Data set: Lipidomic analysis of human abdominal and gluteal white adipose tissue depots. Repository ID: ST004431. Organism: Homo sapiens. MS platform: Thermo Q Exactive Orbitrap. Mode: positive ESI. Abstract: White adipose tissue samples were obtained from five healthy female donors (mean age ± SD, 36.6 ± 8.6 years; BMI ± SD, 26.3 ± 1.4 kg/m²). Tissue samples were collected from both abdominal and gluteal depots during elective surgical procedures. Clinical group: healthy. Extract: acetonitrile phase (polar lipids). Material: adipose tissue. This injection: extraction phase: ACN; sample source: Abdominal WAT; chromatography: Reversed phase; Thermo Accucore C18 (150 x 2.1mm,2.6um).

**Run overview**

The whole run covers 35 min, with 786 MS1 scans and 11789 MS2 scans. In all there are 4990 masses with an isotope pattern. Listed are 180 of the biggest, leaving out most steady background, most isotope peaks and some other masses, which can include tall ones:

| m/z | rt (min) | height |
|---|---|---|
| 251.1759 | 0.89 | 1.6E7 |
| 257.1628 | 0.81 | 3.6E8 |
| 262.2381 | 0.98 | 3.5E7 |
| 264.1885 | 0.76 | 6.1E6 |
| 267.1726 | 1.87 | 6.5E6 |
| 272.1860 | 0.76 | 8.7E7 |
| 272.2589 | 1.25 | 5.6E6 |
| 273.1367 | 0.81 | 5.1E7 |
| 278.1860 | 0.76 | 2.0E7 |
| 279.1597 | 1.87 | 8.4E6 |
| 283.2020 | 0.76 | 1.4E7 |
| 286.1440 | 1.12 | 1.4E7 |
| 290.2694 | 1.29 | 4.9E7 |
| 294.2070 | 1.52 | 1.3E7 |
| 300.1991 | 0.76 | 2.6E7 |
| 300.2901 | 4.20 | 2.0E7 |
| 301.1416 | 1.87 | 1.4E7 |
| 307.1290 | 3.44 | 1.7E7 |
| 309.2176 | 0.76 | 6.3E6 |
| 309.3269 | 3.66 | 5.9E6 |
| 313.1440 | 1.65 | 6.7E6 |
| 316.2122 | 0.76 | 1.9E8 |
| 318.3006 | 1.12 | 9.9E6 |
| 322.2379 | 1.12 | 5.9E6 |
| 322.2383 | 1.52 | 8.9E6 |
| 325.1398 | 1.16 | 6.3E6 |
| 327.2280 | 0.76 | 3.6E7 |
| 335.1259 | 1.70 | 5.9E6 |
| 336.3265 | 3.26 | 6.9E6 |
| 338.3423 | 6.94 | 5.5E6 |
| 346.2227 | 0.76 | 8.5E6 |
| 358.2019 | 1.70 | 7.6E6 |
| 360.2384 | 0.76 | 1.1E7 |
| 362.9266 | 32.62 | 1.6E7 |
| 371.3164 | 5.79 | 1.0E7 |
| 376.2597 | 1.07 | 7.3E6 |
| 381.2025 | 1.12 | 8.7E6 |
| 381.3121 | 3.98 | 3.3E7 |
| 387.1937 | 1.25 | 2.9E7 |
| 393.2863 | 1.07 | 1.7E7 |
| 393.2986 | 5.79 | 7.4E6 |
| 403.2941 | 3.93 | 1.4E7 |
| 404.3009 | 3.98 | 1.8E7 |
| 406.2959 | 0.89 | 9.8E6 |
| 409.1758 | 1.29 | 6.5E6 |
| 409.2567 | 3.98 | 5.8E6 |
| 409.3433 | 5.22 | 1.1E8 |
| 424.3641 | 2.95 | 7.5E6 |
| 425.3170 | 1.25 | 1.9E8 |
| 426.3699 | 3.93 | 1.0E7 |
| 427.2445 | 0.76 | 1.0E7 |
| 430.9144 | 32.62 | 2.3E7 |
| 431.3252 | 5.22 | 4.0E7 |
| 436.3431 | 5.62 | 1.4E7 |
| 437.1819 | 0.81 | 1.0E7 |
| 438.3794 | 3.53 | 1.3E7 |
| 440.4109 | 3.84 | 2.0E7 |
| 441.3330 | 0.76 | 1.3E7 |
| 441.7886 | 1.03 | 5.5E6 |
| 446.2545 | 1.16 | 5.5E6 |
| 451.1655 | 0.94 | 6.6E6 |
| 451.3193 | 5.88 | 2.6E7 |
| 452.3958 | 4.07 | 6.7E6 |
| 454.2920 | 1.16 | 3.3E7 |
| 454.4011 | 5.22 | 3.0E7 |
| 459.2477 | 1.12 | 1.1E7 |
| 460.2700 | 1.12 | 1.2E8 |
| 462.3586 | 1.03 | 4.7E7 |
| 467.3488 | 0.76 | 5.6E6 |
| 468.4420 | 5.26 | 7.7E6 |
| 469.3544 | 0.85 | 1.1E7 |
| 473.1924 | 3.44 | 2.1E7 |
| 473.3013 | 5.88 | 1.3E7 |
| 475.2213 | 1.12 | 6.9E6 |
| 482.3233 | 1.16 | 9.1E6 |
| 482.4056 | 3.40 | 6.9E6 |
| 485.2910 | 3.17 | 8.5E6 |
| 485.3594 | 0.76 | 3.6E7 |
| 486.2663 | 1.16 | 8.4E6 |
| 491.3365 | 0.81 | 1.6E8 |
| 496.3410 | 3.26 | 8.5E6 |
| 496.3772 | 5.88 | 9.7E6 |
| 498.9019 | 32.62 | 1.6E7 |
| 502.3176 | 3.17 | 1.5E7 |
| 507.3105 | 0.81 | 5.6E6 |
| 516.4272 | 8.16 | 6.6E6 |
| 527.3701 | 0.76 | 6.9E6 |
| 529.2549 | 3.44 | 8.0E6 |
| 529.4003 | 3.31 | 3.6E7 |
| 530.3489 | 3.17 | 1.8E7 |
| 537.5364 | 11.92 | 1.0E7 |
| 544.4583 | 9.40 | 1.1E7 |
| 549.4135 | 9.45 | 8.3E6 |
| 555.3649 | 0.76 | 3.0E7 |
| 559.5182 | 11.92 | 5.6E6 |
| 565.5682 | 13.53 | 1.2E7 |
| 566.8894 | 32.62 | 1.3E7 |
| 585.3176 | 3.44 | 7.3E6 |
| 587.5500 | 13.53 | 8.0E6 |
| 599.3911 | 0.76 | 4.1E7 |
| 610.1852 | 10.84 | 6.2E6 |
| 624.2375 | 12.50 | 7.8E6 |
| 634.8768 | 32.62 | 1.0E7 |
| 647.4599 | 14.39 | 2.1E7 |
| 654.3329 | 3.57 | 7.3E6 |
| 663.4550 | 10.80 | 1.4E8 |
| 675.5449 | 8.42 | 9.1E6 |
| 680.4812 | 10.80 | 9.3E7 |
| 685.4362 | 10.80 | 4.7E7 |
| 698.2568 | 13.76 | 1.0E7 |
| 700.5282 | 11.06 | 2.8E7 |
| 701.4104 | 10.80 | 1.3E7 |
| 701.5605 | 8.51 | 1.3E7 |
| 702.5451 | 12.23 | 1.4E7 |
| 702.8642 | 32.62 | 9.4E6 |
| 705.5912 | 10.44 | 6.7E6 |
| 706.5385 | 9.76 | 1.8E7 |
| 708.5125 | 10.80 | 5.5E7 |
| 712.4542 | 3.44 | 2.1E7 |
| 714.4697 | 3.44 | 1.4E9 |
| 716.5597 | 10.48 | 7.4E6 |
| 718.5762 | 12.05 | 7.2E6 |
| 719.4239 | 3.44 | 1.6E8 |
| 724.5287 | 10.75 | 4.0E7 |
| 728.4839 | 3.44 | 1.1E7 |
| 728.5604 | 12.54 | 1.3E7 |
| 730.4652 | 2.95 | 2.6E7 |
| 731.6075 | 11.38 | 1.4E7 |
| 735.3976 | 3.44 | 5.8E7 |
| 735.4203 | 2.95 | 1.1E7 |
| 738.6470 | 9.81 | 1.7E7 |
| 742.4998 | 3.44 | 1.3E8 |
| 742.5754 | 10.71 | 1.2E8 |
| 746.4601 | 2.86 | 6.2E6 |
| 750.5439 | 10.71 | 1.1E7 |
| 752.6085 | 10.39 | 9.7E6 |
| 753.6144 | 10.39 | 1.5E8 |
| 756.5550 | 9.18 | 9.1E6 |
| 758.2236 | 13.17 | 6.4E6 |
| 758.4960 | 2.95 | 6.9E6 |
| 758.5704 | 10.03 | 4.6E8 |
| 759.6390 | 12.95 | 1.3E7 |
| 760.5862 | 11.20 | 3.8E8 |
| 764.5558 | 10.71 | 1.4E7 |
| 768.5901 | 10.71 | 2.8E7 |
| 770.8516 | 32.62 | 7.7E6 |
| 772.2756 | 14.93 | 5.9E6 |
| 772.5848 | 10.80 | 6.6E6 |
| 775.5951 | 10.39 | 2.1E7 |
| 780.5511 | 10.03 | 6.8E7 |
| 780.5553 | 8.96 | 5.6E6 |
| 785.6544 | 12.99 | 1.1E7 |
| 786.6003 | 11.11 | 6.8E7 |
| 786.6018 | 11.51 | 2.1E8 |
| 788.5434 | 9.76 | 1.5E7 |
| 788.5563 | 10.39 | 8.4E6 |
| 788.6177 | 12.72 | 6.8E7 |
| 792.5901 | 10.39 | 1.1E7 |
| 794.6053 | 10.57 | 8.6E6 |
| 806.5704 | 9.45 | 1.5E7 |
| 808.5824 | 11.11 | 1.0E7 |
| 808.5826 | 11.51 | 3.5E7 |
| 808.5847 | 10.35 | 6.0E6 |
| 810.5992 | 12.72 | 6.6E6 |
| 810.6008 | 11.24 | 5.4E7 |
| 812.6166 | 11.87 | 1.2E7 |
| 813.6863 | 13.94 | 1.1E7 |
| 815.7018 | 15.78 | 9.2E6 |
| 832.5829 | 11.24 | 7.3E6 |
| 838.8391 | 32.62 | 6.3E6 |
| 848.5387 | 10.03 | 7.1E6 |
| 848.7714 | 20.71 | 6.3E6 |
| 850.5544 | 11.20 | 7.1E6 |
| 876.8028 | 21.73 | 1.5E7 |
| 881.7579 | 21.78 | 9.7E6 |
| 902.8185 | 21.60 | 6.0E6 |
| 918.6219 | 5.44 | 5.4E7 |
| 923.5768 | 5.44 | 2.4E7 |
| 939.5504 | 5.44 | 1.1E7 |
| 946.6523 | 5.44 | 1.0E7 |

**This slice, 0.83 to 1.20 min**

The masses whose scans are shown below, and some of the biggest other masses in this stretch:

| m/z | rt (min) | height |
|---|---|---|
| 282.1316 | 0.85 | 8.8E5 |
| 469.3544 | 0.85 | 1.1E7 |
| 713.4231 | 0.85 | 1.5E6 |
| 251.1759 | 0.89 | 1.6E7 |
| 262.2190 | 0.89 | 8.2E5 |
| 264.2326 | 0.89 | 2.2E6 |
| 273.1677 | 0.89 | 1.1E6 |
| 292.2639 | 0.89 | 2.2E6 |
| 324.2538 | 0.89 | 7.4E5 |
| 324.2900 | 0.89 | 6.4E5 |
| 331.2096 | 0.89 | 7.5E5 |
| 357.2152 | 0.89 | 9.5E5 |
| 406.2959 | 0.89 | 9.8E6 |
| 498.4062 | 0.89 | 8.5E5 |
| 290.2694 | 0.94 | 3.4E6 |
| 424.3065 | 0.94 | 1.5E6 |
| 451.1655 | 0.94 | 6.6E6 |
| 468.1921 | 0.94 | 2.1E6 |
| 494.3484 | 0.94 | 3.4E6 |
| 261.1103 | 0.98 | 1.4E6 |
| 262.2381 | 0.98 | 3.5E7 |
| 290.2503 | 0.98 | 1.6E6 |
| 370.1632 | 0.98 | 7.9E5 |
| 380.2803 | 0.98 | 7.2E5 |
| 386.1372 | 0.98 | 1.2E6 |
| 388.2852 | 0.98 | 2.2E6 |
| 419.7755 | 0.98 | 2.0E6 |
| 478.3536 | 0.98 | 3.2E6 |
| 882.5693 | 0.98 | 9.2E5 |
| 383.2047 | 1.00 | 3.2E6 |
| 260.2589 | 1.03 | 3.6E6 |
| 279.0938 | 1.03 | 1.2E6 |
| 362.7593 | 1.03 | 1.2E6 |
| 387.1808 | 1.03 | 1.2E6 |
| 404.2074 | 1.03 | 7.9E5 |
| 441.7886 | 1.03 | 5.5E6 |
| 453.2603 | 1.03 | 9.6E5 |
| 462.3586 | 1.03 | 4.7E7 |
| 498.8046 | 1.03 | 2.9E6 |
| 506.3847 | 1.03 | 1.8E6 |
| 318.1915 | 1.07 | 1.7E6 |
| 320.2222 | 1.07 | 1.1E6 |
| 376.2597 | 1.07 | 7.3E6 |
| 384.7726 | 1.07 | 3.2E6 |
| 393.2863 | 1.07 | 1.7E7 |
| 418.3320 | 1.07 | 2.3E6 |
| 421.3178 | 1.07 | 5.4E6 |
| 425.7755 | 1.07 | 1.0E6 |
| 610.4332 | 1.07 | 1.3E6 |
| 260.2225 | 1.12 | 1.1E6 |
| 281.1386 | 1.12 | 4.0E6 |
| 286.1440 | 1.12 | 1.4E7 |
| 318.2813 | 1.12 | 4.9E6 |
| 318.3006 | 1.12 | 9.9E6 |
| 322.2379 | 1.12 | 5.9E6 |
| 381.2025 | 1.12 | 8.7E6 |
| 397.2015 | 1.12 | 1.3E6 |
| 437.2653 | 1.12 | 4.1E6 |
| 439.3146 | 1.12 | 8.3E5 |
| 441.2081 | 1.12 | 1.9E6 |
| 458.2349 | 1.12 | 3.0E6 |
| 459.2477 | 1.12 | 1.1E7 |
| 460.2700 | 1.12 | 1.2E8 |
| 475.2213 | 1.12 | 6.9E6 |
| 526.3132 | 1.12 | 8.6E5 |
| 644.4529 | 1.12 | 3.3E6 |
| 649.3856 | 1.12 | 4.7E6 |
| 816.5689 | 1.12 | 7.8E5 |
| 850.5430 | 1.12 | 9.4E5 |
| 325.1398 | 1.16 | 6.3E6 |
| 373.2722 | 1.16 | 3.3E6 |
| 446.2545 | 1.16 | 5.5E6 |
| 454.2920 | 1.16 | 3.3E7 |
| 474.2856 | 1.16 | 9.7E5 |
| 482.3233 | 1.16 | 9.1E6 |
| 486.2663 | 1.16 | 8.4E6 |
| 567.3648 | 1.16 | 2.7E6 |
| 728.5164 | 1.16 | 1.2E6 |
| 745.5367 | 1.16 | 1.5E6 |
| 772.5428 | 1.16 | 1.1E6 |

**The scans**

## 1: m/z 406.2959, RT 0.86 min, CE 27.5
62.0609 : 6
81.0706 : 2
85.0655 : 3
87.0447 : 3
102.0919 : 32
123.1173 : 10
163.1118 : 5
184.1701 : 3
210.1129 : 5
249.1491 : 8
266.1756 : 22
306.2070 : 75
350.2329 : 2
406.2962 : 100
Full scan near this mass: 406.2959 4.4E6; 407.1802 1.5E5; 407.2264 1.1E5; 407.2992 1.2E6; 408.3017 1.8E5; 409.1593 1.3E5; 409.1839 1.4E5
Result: Composition C24H40NO4+; not identified further.
Peaks: 406.2962 precursor | 306.2070 C18H28NO3+ | 266.1756 C15H24NO3+ | 249.1491 C15H21O3+ | 210.1129 C11H16NO3+ | 163.1118 C11H15O+ | 123.1173 C9H15+ | 102.0919 C5H12NO+ | 85.0655 C5H9O+ | 62.0609 C2H8NO+

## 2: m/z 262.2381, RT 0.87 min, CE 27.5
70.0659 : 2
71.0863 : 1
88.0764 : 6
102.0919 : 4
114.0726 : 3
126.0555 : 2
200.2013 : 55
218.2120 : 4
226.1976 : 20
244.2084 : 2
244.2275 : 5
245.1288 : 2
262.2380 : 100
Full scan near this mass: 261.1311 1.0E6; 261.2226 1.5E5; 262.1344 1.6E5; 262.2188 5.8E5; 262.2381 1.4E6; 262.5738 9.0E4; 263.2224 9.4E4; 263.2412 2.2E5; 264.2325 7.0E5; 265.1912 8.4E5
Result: [M+H]+ of C14H31NO3; best candidate, uncertain: 2-[2-(2-hydroxyethoxy)ethyl-octylamino]ethanol, CCCCCCCCN(CCO)CCOCCO.
Peaks: 262.2380 precursor | 244.2275 C14H30NO2+ (H2O lost) | 218.2120 C12H28NO2+ (C2H4O lost) | 200.2013 C12H26NO+ (C2H6O2 lost) | 102.0919 C5H12NO+ | 88.0764 C4H10NO+
Chance of each structure for C14H31NO3 [M+H]+: 0.67 2-[2-(2-hydroxyethoxy)ethyl-octylamino]ethanol, CCCCCCCCN(CCO)CCOCCO | 0.33 something else

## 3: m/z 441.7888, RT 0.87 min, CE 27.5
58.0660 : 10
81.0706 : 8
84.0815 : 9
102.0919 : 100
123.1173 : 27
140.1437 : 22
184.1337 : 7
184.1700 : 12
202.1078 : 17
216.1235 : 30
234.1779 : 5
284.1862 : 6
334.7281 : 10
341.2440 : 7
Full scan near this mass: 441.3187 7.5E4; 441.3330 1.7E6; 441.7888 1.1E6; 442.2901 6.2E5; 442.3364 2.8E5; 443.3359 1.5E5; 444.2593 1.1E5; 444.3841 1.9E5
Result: Reads as multiply charged ion. This ion alone may not settle the call. The spectrum may be mixed.

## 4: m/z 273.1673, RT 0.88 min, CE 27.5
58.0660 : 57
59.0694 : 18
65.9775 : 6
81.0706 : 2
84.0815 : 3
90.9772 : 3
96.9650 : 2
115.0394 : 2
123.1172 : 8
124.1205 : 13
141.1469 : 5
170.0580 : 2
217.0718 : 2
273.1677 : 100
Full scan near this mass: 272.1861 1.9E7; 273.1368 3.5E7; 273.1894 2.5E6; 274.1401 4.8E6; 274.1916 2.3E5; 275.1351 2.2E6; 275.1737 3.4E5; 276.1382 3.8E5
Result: Composition C12H26NaO5+; not identified further. This ion alone may not settle the call. The spectrum may be mixed.

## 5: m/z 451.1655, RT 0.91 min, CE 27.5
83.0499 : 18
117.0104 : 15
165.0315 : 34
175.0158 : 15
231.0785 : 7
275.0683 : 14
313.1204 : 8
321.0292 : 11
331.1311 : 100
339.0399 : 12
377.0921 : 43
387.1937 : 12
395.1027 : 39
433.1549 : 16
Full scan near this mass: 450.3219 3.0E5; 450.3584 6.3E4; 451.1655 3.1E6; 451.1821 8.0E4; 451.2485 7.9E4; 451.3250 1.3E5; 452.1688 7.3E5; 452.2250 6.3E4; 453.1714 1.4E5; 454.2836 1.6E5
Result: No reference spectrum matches. Formula candidates: C19H33O8P2+, score 0.87. The first would be C19H32O8P2 as [M+H]+. Assuming C19H33O8P2+: assigned product ions: 433.1549 C19H31O7P2+, 395.1027 C15H25O8P2+, 377.0921 C15H23O7P2+, 339.0399 C11H17O8P2+, 321.0292 C11H15O7P2+, 313.1204 C15H22O5P+, 231.0785 C10H16O4P+, 175.0158 C6H8O4P+, 165.0315 C5H10O4P+, 83.0499 C5H7O+. Neutral losses: H2O to 433.1549, C4H8 to 395.1027.

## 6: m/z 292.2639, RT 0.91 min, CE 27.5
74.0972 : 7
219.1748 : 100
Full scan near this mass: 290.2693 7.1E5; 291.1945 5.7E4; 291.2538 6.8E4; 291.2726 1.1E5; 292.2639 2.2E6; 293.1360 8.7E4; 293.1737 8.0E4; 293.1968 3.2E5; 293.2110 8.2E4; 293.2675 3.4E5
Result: Composition C19H34NO+; not identified further.
Peaks: 219.1748 C15H23O+ (C4H11N lost) | 74.0972 C4H12N+

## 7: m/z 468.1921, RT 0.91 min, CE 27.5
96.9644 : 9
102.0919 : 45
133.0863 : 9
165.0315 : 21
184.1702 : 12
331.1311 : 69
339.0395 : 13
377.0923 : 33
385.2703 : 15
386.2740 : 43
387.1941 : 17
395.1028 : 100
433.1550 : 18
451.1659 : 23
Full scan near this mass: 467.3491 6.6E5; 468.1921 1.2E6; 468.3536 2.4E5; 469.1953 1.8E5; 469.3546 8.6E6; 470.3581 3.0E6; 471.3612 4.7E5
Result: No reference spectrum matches. Formula: undetermined. Neutral losses: NH3 to 451.1659, H2O + NH3 to 433.1550. Low-mass fragments fit 133.0863 C6H13O3+, 102.0919 C5H12NO+.

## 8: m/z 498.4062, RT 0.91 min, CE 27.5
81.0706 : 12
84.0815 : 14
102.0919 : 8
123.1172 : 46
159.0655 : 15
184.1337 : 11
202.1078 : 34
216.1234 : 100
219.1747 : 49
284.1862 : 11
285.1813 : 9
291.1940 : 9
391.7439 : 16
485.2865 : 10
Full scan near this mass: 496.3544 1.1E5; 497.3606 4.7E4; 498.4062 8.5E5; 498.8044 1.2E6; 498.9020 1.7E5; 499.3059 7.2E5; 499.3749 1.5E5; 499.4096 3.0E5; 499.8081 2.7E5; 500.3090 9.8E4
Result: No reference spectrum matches. Formula: undetermined. Low-mass fragments fit 123.1172 C9H15+, 102.0919 C5H12NO+, 84.0815 C5H10N+, 81.0706 C6H9+. The spectrum may be mixed.

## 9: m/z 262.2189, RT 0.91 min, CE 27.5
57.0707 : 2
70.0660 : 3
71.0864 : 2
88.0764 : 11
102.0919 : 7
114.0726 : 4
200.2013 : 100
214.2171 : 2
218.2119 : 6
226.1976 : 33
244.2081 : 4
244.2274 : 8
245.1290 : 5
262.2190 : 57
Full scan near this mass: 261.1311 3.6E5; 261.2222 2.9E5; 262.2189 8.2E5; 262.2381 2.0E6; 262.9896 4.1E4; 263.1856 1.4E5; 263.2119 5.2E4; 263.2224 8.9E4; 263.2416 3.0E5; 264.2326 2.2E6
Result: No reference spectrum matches. Formula: undetermined. Neutral losses: 2 H2O to 226.1976. Low-mass fragments fit 102.0919 C5H12NO+, 88.0764 C4H10NO+. The spectrum may be mixed.

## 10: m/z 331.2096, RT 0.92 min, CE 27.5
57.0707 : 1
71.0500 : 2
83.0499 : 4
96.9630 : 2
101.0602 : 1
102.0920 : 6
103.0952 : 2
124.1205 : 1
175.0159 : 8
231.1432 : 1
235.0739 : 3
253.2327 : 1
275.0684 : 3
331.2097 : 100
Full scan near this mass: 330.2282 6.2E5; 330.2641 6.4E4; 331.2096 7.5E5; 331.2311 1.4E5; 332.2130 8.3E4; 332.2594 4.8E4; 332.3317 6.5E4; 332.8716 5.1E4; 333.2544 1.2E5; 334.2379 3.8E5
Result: Composition C15H32NaO6+; not identified further. This ion alone may not settle the call.

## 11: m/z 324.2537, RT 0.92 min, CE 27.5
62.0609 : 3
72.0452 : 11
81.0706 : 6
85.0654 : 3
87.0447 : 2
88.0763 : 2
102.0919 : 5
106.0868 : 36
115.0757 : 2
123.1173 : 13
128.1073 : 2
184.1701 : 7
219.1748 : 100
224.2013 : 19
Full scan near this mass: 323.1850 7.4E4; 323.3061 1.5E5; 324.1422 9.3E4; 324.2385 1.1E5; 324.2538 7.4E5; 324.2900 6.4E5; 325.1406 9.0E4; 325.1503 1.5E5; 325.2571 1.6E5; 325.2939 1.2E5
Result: [M+H]+ of C19H33NO3; best candidate, uncertain: 4-[[bis(2-hydroxyethyl)amino]methyl]-2,6-ditert-butylphenol, CC(C)(C)c1cc(CN(CCO)CCO)cc(C(C)(C)C)c1O. The spectrum may be mixed.
Peaks: 224.2013 C14H26NO+ | 219.1748 C15H23O+ | 184.1701 C11H22NO+ | 123.1173 C9H15+ | 106.0868 C4H12NO2+ | 102.0919 C5H12NO+ | 81.0706 C6H9+ | 72.0452 C3H6NO+
Chance of each structure for C19H33NO3 [M+H]+: 0.57 4-[[bis(2-hydroxyethyl)amino]methyl]-2,6-ditert-butylphenol, CC(C)(C)c1cc(CN(CCO)CCO)cc(C(C)(C)C)c1O | 0.04 2-[[bis(2-hydroxyethyl)amino]methyl]-4,6-ditert-butylphenol, CC(C)(C)c1cc(CN(CCO)CCO)c(O)c(C(C)(C)C)c1 | 0.04 CC(C)(C)CC(C)(C)c1ccc(O)c(CN(CCO)CCO)c1 | 0.35 something else

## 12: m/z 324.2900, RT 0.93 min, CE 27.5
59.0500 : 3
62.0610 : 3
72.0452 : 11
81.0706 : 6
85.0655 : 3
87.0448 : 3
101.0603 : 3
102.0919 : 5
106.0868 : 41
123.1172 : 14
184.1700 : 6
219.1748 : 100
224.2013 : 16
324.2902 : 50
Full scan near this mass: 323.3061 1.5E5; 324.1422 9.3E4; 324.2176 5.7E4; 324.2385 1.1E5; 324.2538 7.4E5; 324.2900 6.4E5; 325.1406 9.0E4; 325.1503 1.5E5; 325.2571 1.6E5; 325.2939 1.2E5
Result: Ion formula probably C20H38NO2+. The spectrum may be mixed.

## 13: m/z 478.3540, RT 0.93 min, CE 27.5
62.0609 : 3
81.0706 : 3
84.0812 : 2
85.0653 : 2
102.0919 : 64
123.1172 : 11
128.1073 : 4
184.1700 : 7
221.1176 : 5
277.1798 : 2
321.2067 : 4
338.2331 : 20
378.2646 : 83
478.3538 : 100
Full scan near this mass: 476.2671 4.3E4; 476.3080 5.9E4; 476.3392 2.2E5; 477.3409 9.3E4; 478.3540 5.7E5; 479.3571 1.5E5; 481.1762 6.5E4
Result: C28H48NO5+ fits the precursor's mass; [M+H]+ of C28H47NO5. Structure not assigned.
Peaks: 478.3538 precursor | 378.2646 C22H36NO4+ | 338.2331 C19H32NO4+ | 321.2067 C19H29O4+ | 221.1176 C13H17O3+ | 184.1700 C11H22NO+ | 128.1073 C7H14NO+ | 123.1172 C9H15+ | 102.0919 C5H12NO+

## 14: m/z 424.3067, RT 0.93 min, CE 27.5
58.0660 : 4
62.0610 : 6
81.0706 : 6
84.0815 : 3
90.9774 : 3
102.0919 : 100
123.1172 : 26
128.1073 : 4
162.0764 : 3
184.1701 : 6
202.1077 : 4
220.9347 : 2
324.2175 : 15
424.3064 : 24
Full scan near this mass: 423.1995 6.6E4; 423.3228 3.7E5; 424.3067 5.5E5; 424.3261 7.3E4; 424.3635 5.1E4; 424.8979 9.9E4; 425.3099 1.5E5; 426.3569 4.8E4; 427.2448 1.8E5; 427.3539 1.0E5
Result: Composition C24H42NO5+; not identified further.
Peaks: 424.3064 precursor | 324.2175 C18H30NO4+ | 184.1701 C11H22NO+ | 128.1073 C7H14NO+ | 123.1172 C9H15+ | 102.0919 C5H12NO+ | 81.0706 C6H9+ | 62.0610 C2H8NO+ | 58.0660 C3H8N+

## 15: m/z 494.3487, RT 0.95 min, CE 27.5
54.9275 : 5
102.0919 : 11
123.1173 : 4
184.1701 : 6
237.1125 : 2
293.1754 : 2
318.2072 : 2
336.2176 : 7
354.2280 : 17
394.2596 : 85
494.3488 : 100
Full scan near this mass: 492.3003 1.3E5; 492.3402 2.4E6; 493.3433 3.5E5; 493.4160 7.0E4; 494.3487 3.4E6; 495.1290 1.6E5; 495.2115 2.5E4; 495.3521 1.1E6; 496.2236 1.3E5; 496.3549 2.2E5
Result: Ion formula probably C28H48NO6+.
Peaks: 494.3488 precursor | 394.2596 C22H36NO5+ | 354.2280 C19H32NO5+ | 336.2176 C19H30NO4+ | 184.1701 C11H22NO+ | 123.1173 C9H15+ | 102.0919 C5H12NO+

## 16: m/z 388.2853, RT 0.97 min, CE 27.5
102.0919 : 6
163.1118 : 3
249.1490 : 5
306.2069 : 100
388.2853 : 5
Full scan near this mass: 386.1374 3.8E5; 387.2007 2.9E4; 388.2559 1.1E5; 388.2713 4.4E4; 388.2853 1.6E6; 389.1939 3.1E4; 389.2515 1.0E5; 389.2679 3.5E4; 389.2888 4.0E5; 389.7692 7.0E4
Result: Ion formula probably C24H38NO3+.
Peaks: 388.2853 precursor | 306.2069 C18H28NO3+ (C6H10 lost) | 249.1490 C15H21O3+ | 102.0919 C5H12NO+

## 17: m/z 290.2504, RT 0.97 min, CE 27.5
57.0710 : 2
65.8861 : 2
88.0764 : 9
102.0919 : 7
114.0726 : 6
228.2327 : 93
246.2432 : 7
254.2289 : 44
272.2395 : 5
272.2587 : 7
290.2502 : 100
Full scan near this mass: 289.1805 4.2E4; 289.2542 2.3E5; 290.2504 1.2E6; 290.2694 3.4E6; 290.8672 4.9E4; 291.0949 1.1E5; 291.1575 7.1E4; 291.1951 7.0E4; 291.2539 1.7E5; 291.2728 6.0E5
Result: Ion formula probably C16H34NO3+. The selected precursor is its M+2 isotope peak. The spectrum may be mixed.

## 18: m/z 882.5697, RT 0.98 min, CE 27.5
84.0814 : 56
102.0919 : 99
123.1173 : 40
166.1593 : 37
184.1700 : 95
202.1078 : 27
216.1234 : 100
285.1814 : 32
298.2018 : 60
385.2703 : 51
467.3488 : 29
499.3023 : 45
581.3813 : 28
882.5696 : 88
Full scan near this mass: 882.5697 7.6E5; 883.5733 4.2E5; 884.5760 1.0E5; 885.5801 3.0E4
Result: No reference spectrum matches. Formula: undetermined. Low-mass fragments fit 166.1593 C11H20N+, 123.1173 C9H15+, 102.0919 C5H12NO+, 84.0814 C5H10N+. Often a marker: 84.0814 (lysine or pipecolate immonium); isomers are possible.

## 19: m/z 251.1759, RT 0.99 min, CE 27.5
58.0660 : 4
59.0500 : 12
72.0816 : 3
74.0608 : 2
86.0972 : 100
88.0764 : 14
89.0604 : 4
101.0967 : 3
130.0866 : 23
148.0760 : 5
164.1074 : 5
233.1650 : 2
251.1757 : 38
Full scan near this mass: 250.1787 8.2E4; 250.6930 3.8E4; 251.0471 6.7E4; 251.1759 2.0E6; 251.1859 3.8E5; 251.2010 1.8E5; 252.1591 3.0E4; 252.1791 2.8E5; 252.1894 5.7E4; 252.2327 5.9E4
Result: Lidocaine-N-Oxide, C14H22N2O2, [M+H]+, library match (level 2). SMILES c1(C)cccc(C)c1NC(=O)C[N+]([O-])(CC)CC.
Peaks: 251.1757 precursor | 233.1650 C14H21N2O+ (H2O lost) | 164.1074 C10H14NO+ from *CC(=O)Nc1c(C)cccc1C | 148.0760 C9H10NO+ from *C(=O)Nc1c(C)cccc1C | 130.0866 C6H12NO2+ from *C(=O)C[N+]([O-])(CC)CC | 88.0764 C4H10NO+ from *[N+]([O-])(CC)CC | 86.0972 C5H12N+ | 74.0608 C3H8NO+ | 72.0816 C4H10N+ | 58.0660 C3H8N+

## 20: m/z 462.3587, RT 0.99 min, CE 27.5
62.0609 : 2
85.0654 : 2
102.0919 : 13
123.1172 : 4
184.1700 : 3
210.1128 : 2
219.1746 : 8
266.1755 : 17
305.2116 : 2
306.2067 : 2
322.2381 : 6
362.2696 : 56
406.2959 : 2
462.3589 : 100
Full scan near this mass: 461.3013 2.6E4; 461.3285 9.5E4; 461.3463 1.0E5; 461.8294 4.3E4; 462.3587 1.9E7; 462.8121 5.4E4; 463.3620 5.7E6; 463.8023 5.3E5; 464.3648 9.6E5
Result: Composition C28H48NO4+; not identified further.
Peaks: 462.3589 precursor | 362.2696 C22H36NO3+ | 322.2381 C19H32NO3+ | 266.1755 C15H24NO3+ | 219.1746 C15H23O+ | 184.1700 C11H22NO+ | 123.1172 C9H15+ | 102.0919 C5H12NO+

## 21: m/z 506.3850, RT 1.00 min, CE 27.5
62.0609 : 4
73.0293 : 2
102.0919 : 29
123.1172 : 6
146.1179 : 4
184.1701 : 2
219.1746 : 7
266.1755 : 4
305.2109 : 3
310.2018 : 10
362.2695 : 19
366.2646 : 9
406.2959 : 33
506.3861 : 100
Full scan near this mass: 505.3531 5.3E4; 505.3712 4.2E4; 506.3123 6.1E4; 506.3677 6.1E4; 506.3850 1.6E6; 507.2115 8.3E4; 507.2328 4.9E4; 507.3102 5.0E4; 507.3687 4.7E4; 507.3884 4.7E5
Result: Ion formula probably C30H52NO5+.
Peaks: 506.3861 precursor | 406.2959 C24H40NO4+ | 366.2646 C21H36NO4+ | 362.2695 C22H36NO3+ | 310.2018 C17H28NO4+ | 266.1755 C15H24NO3+ | 219.1746 C15H23O+ | 184.1701 C11H22NO+ | 146.1179 C7H16NO2+ | 123.1172 C9H15+ | 102.0919 C5H12NO+ | 73.0293 C3H5O2+ | 62.0609 C2H8NO+

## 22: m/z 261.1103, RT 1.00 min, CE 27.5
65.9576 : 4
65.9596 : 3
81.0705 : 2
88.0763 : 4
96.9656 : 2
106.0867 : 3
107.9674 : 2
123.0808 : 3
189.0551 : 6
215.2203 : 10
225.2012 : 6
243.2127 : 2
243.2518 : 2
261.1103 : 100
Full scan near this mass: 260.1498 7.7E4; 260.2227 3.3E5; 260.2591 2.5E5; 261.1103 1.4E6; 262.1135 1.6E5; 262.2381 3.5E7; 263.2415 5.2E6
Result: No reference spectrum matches. Formula: undetermined. Low-mass fragments fit 123.0808 C8H11O+, 106.0867 C4H12NO2+, 88.0763 C4H10NO+, 81.0705 C6H9+.

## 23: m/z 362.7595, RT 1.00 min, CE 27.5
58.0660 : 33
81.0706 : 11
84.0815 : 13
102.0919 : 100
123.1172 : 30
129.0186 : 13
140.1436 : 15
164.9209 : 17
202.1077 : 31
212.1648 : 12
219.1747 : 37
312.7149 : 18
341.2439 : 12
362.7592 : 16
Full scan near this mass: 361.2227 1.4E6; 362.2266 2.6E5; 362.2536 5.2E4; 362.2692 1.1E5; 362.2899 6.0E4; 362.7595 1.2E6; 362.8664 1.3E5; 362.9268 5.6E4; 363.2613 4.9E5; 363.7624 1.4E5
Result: Reads as multiply charged ion. This ion alone may not settle the call.

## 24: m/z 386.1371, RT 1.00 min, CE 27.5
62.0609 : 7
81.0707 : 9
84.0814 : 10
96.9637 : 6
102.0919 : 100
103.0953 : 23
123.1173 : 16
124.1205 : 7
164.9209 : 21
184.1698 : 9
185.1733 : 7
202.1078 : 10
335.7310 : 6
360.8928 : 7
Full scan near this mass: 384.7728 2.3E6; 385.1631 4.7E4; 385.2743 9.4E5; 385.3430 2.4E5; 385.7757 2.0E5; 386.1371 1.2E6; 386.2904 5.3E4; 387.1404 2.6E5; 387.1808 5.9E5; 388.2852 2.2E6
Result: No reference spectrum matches. Formula candidates: C17H25NO7P+, score 0.17. Low-mass fragments fit 123.1173 C9H15+, 102.0919 C5H12NO+, 84.0814 C5H10N+, 81.0707 C6H9+, 62.0609 C2H8NO+.

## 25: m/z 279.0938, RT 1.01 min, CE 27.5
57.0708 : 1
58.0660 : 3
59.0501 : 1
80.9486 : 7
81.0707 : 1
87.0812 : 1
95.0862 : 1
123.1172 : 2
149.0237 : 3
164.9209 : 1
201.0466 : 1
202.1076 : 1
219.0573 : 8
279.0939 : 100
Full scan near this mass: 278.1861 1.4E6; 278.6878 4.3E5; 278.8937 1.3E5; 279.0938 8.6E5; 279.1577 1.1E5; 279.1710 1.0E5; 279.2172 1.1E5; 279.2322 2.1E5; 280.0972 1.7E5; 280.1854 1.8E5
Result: Ion formula probably C18H16OP+. The spectrum may be mixed.

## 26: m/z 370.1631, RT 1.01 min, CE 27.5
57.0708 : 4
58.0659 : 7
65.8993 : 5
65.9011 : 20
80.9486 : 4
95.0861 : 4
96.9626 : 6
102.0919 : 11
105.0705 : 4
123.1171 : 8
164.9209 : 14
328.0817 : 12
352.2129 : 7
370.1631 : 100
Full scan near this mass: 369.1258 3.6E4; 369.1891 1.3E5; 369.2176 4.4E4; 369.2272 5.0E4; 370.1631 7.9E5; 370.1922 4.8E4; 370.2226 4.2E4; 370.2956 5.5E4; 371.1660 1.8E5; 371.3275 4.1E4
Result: Ion formula probably C14H29NO8P+. This spectrum alone may not be enough to confirm it.

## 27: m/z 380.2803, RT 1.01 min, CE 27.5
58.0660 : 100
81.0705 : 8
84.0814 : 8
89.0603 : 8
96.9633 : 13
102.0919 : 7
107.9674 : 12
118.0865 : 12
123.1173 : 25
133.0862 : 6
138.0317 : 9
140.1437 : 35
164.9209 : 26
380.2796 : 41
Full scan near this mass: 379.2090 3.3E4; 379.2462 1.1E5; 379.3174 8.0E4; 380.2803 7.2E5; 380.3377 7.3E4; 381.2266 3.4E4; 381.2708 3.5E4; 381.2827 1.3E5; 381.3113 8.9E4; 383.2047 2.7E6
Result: Ion formula probably C22H38NO4+.
Peaks: 380.2796 precursor | 140.1437 C9H18N+ | 123.1173 C9H15+ | 118.0865 C5H12NO2+ | 102.0919 C5H12NO+ | 84.0814 C5H10N+ | 81.0705 C6H9+ | 58.0660 C3H8N+

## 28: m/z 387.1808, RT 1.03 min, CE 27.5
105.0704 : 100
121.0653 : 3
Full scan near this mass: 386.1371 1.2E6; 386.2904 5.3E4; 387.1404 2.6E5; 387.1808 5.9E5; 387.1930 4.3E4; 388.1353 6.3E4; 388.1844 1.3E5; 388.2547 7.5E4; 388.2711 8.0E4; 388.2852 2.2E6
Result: [M+H]+ of C22H26O6; best candidate, uncertain: Cc1ccc(C2OC3COC(c4ccc(C)cc4)OC3C(C(O)CO)O2)cc1.
Peaks: 105.0704 C8H9+
Chance of each structure for C22H26O6 [M+H]+: 0.66 Cc1ccc(C2OC3COC(c4ccc(C)cc4)OC3C(C(O)CO)O2)cc1 | 0.03 Cc1ccccc1C1OC2COC(c3ccccc3C)OC2C(C(O)CO)O1 | 0.31 something else

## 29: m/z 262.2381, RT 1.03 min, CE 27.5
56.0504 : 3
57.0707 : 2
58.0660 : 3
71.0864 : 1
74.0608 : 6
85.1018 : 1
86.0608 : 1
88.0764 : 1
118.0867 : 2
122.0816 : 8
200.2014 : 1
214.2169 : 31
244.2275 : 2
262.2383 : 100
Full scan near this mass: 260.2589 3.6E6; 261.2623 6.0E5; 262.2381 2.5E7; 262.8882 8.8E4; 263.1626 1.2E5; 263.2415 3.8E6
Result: [M+H]+ of C14H31NO3; a weak lead is N,N-bis(2-hydroxyethyl)decan-1-amine oxide, CCCCCCCCCC[N+]([O-])(CCO)CCO or something close to it.
Peaks: 262.2383 precursor | 244.2275 C14H30NO2+ (H2O lost) | 214.2169 C13H28NO+ (CH4O2 lost) | 122.0816 C4H12NO3+ | 118.0867 C5H12NO2+ | 88.0764 C4H10NO+ | 74.0608 C3H8NO+ | 58.0660 C3H8N+ | 57.0707 C4H9+ | 56.0504 C3H6N+

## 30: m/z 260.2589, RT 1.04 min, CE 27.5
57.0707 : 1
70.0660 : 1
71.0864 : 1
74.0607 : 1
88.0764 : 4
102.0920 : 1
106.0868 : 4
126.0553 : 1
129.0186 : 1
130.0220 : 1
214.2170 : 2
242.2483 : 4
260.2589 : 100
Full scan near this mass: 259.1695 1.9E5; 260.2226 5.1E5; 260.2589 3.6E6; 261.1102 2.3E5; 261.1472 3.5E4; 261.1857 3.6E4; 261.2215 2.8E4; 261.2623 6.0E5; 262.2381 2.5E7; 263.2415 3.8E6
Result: Composition C15H34NO2+; not identified further.
Peaks: 260.2589 precursor | 242.2483 C15H32NO+ (H2O lost) | 214.2170 C13H28NO+ (C2H6O lost) | 71.0864 C5H11+ | 57.0707 C4H9+

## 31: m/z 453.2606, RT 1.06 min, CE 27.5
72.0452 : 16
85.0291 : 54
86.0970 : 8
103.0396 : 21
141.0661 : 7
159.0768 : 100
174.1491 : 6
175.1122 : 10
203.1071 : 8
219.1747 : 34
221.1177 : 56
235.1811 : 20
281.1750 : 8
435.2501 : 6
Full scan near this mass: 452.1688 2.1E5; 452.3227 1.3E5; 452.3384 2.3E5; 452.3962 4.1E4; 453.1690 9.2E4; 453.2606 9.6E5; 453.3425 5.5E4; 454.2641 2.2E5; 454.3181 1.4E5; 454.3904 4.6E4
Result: C23H37N2O7+ fits the precursor's mass; [M+H]+ of C23H36N2O7. Structure not assigned.
Peaks: 435.2501 C23H35N2O6+ (H2O lost) | 281.1750 C16H25O4+ | 235.1811 C14H23N2O+ | 221.1177 C13H17O3+ | 219.1747 C15H23O+ | 203.1071 C13H15O2+ | 175.1122 C12H15O+ | 174.1491 C9H20NO2+ | 159.0768 C6H11N2O3+ | 141.0661 C6H9N2O2+ | 103.0396 C4H7O3+ | 86.0970 C5H12N+ | 85.0291 C4H5O2+ | 72.0452 C3H6NO+

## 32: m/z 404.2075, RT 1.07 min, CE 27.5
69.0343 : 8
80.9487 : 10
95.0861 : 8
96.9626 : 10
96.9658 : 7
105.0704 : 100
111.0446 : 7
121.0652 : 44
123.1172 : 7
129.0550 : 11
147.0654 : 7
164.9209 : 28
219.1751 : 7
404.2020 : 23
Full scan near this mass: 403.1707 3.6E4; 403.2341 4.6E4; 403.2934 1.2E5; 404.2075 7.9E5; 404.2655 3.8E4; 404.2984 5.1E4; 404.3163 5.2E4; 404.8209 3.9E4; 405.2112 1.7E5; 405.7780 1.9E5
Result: Comes out with scan 28, and the two masses fit one molecule, C22H26O6, as [M+H]+ there and [M+NH4]+ here. The ion is then C22H30NO6+.
Peaks: 219.1751 C15H23O+ | 147.0654 C6H11O4+ | 129.0550 C6H9O3+ | 123.1172 C9H15+ | 121.0652 C8H9O+ | 111.0446 C6H7O2+ | 105.0704 C8H9+ | 95.0861 C7H11+ | 69.0343 C4H5O+
Chance of each structure for C22H26O6 [M+NH4]+: 0.47 Cc1ccc(C2OC3COC(c4ccc(C)cc4)OC3C(C(O)CO)O2)cc1 | 0.09 Cc1ccc(C2OCC(C(O)C(O)C3COC(c4ccc(C)cc4)O3)O2)cc1 | 0.04 Cc1ccccc1C1OC2COC(c3ccccc3C)OC2C(C(O)CO)O1 | 0.03 Cc1ccc(C2OCC(C3OC(c4ccc(C)cc4)OC3C(O)CO)O2)cc1 | 0.37 something else

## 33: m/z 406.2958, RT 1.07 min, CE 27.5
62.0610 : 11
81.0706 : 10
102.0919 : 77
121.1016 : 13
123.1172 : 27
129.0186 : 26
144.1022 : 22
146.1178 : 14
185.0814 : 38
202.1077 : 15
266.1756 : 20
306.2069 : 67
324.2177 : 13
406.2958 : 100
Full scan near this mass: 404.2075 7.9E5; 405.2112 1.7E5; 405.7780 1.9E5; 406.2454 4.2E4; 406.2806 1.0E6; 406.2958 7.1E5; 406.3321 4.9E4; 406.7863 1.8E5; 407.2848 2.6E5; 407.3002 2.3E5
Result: C24H40NO4+; most likely C24H39NO4 as [M+H]+. No structure assigned.
Peaks: 406.2958 precursor | 324.2177 C18H30NO4+ (C6H10 lost) | 306.2069 C18H28NO3+ | 266.1756 C15H24NO3+ | 202.1077 C9H16NO4+ | 185.0814 C9H13O4+ | 146.1178 C7H16NO2+ | 144.1022 C7H14NO2+ | 129.0186 C5H5O4+ | 123.1172 C9H15+ | 121.1016 C9H13+ | 102.0919 C5H12NO+ | 81.0706 C6H9+ | 62.0610 C2H8NO+
Chance of each structure for C24H39NO4 [M+H]+: 0.19 CC(C)(C)c1cc(CCC(=O)OCCN2C(C)(C)CC(O)CC2(C)C)ccc1O (in silico) | 0.81 something else

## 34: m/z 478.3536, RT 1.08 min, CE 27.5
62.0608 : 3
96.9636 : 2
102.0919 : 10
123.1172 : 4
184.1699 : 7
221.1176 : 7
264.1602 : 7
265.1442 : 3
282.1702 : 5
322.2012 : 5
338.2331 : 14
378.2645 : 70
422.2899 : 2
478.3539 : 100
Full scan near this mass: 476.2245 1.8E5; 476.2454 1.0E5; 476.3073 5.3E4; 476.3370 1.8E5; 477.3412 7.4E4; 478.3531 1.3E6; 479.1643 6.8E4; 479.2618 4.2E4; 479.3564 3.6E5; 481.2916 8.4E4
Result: Level 4: C28H48NO5+.
Peaks: 478.3539 precursor | 378.2645 C22H36NO4+ | 338.2331 C19H32NO4+ | 264.1602 C15H22NO3+ | 221.1176 C13H17O3+ | 184.1699 C11H22NO+ | 123.1172 C9H15+ | 102.0919 C5H12NO+

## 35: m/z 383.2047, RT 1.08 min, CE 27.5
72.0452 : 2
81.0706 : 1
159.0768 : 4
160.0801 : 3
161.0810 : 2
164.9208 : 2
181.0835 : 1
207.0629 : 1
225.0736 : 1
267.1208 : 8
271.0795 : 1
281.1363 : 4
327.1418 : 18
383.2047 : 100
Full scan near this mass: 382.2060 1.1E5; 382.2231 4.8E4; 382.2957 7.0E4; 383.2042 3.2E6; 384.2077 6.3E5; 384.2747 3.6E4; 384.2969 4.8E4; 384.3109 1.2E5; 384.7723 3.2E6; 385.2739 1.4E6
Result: Likely Tributyl citrate, CCCCOC(=O)CC(O)(CC(=O)OCCCC)C(=O)OCCCC (C18H32O7, [M+Na]+).
Peaks: 383.2047 precursor | 327.1418 C14H24NaO7+ (C4H8 lost) | 281.1363 C13H22NaO5+ | 271.0795 C10H16NaO7+ | 267.1208 C12H20NaO5+ | 225.0736 C9H14NaO5+ | 207.0629 C9H12NaO4+ | 181.0835 C8H14NaO3+ | 161.0810 C7H13O4+
Chance of each structure for C18H32O7 [M+Na]+: 0.85 Tributyl citrate, CCCCOC(=O)CC(O)(CC(=O)OCCCC)C(=O)OCCCC | 0.06 tris(2-methylpropyl) 2-hydroxypropane-1,2,3-tricarboxylate, CC(C)COC(=O)CC(O)(CC(=O)OCC(C)C)C(=O)OCC(C)C | 0.09 something else

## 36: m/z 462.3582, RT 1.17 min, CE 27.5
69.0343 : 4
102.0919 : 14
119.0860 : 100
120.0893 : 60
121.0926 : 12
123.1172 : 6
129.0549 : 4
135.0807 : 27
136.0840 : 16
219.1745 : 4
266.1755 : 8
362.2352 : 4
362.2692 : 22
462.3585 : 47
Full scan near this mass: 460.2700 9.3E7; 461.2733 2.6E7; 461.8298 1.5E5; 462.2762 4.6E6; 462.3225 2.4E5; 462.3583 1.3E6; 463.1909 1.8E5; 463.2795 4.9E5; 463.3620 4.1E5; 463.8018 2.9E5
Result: Ion formula probably C28H48NO4+. The spectrum may be mixed.
Peaks: 462.3585 precursor | 266.1755 C15H24NO3+ | 219.1745 C15H23O+ | 135.0807 C9H11O+ | 123.1172 C9H15+ | 119.0860 C9H11+ | 102.0919 C5H12NO+ | 69.0343 C4H5O+
Chance of each structure for C28H47NO4 [M+H]+: 0.18 CC(C)(C)c1cc(CCC(=O)OCCN2C(C)(C)CC(O)CC2(C)C)cc(C(C)(C)C)c1O (in silico) | 0.82 something else

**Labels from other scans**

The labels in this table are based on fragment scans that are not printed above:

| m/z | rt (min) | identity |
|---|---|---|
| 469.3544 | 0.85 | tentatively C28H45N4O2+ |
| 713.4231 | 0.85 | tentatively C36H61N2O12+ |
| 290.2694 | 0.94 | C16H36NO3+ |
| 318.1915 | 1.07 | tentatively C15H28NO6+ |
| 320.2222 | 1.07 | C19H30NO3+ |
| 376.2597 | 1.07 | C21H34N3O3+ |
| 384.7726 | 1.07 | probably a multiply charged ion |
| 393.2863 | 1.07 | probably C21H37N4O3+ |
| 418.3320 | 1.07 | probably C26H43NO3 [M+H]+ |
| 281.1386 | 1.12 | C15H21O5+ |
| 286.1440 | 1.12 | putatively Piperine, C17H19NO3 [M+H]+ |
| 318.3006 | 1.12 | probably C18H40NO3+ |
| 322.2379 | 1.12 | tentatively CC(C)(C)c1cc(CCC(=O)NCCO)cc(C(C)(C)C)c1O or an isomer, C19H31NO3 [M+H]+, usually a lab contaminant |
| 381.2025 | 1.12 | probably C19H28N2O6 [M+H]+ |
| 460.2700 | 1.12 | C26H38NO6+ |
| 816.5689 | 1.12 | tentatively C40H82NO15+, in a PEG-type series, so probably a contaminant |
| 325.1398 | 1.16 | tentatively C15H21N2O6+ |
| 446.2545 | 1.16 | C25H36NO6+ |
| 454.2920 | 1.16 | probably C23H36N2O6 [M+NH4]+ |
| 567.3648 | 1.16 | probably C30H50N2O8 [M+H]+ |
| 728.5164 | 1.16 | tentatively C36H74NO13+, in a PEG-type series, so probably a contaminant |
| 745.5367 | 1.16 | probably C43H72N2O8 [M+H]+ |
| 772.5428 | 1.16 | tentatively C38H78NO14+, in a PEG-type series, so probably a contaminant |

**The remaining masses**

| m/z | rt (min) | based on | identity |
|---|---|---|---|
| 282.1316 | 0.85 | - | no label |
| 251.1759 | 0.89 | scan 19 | putatively Lidocaine-N-Oxide, C14H22N2O2 [M+H]+ |
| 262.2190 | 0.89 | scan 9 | no label |
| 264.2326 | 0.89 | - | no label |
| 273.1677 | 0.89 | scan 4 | probably C12H26NaO5+ (the spectrum may be mixed) |
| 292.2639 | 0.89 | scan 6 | C19H34NO+ |
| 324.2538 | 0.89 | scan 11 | tentatively 4-[[bis(2-hydroxyethyl)amino]methyl]-2,6-ditert-butylphenol, C19H33NO3 [M+H]+ (the spectrum may be mixed), usually a lab contaminant |
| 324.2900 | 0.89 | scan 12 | tentatively C20H38NO2+ (the spectrum may be mixed) |
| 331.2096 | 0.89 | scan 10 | probably C15H32NaO6+ |
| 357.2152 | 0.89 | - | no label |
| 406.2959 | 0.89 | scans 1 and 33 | probably C24H39NO4 [M+H]+ |
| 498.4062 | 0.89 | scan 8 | no label |
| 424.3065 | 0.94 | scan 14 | C24H42NO5+ |
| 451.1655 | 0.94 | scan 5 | no label |
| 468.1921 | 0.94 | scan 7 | no label |
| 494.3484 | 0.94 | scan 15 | tentatively C28H48NO6+ |
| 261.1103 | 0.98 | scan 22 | no label |
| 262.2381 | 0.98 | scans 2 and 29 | tentatively 2-[2-(2-hydroxyethoxy)ethyl-octylamino]ethanol, C14H31NO3 [M+H]+, usually a lab contaminant |
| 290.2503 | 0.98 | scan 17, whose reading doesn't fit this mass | no label |
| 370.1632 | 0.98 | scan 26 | tentatively C14H29NO8P+ |
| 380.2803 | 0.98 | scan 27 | tentatively C22H38NO4+ |
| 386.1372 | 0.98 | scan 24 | no label |
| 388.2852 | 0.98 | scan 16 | tentatively C24H38NO3+ |
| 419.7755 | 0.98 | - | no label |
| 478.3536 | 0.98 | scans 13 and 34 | probably C28H47NO5 [M+H]+ |
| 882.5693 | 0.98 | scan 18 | no label |
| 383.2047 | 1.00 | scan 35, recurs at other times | likely Tributyl citrate, C18H32O7 [M+Na]+, usually a lab contaminant (perhaps background, or a peak's tail) |
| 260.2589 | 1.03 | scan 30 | C15H34NO2+ |
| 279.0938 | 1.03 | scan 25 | tentatively C18H16OP+ (the spectrum may be mixed) |
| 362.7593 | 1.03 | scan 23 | probably a multiply charged ion |
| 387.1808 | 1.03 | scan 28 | tentatively Cc1ccc(C2OC3COC(c4ccc(C)cc4)OC3C(C(O)CO)O2)cc1, C22H26O6 [M+H]+ |
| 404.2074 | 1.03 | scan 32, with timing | probably [M+NH4]+ of the molecule that gives 387.1808 (C22H26O6) |
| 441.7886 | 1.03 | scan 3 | probably a multiply charged ion |
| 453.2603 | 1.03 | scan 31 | probably C23H36N2O7 [M+H]+ |
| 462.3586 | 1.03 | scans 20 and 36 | C28H48NO4+ |
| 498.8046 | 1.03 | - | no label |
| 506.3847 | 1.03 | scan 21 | tentatively C30H52NO5+ |
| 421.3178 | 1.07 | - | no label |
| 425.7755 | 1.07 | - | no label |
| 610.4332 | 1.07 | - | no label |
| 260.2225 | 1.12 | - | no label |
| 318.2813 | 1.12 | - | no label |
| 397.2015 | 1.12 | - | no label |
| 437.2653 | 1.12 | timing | probably [M+H]+ of the molecule that gives 454.2920 (C23H36N2O6) |
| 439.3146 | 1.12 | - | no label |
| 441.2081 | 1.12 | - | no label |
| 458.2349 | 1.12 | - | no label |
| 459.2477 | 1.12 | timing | probably [M+Na]+ of the molecule that gives 454.2920 (C23H36N2O6) |
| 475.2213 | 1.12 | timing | probably [M+K]+ of the molecule that gives 454.2920 (C23H36N2O6) |
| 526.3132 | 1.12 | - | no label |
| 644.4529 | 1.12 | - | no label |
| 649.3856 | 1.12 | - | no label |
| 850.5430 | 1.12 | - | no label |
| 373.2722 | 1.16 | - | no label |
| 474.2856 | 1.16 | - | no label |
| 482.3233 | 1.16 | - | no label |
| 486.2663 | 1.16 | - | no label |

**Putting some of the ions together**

- At 1.03 min, 2 masses probably come from one molecule, tentatively Cc1ccc(C2OC3COC(c4ccc(C)cc4)OC3C(C(O)CO)O2)cc1 (C22H26O6): 387.1808 [M+H]+ and 404.2074 [M+NH4]+.
- At 1.16 min, 4 masses probably come from one molecule, C23H36N2O6: 454.2920 [M+NH4]+, 437.2653 [M+H]+, 459.2477 [M+Na]+ and 475.2213 [M+K]+.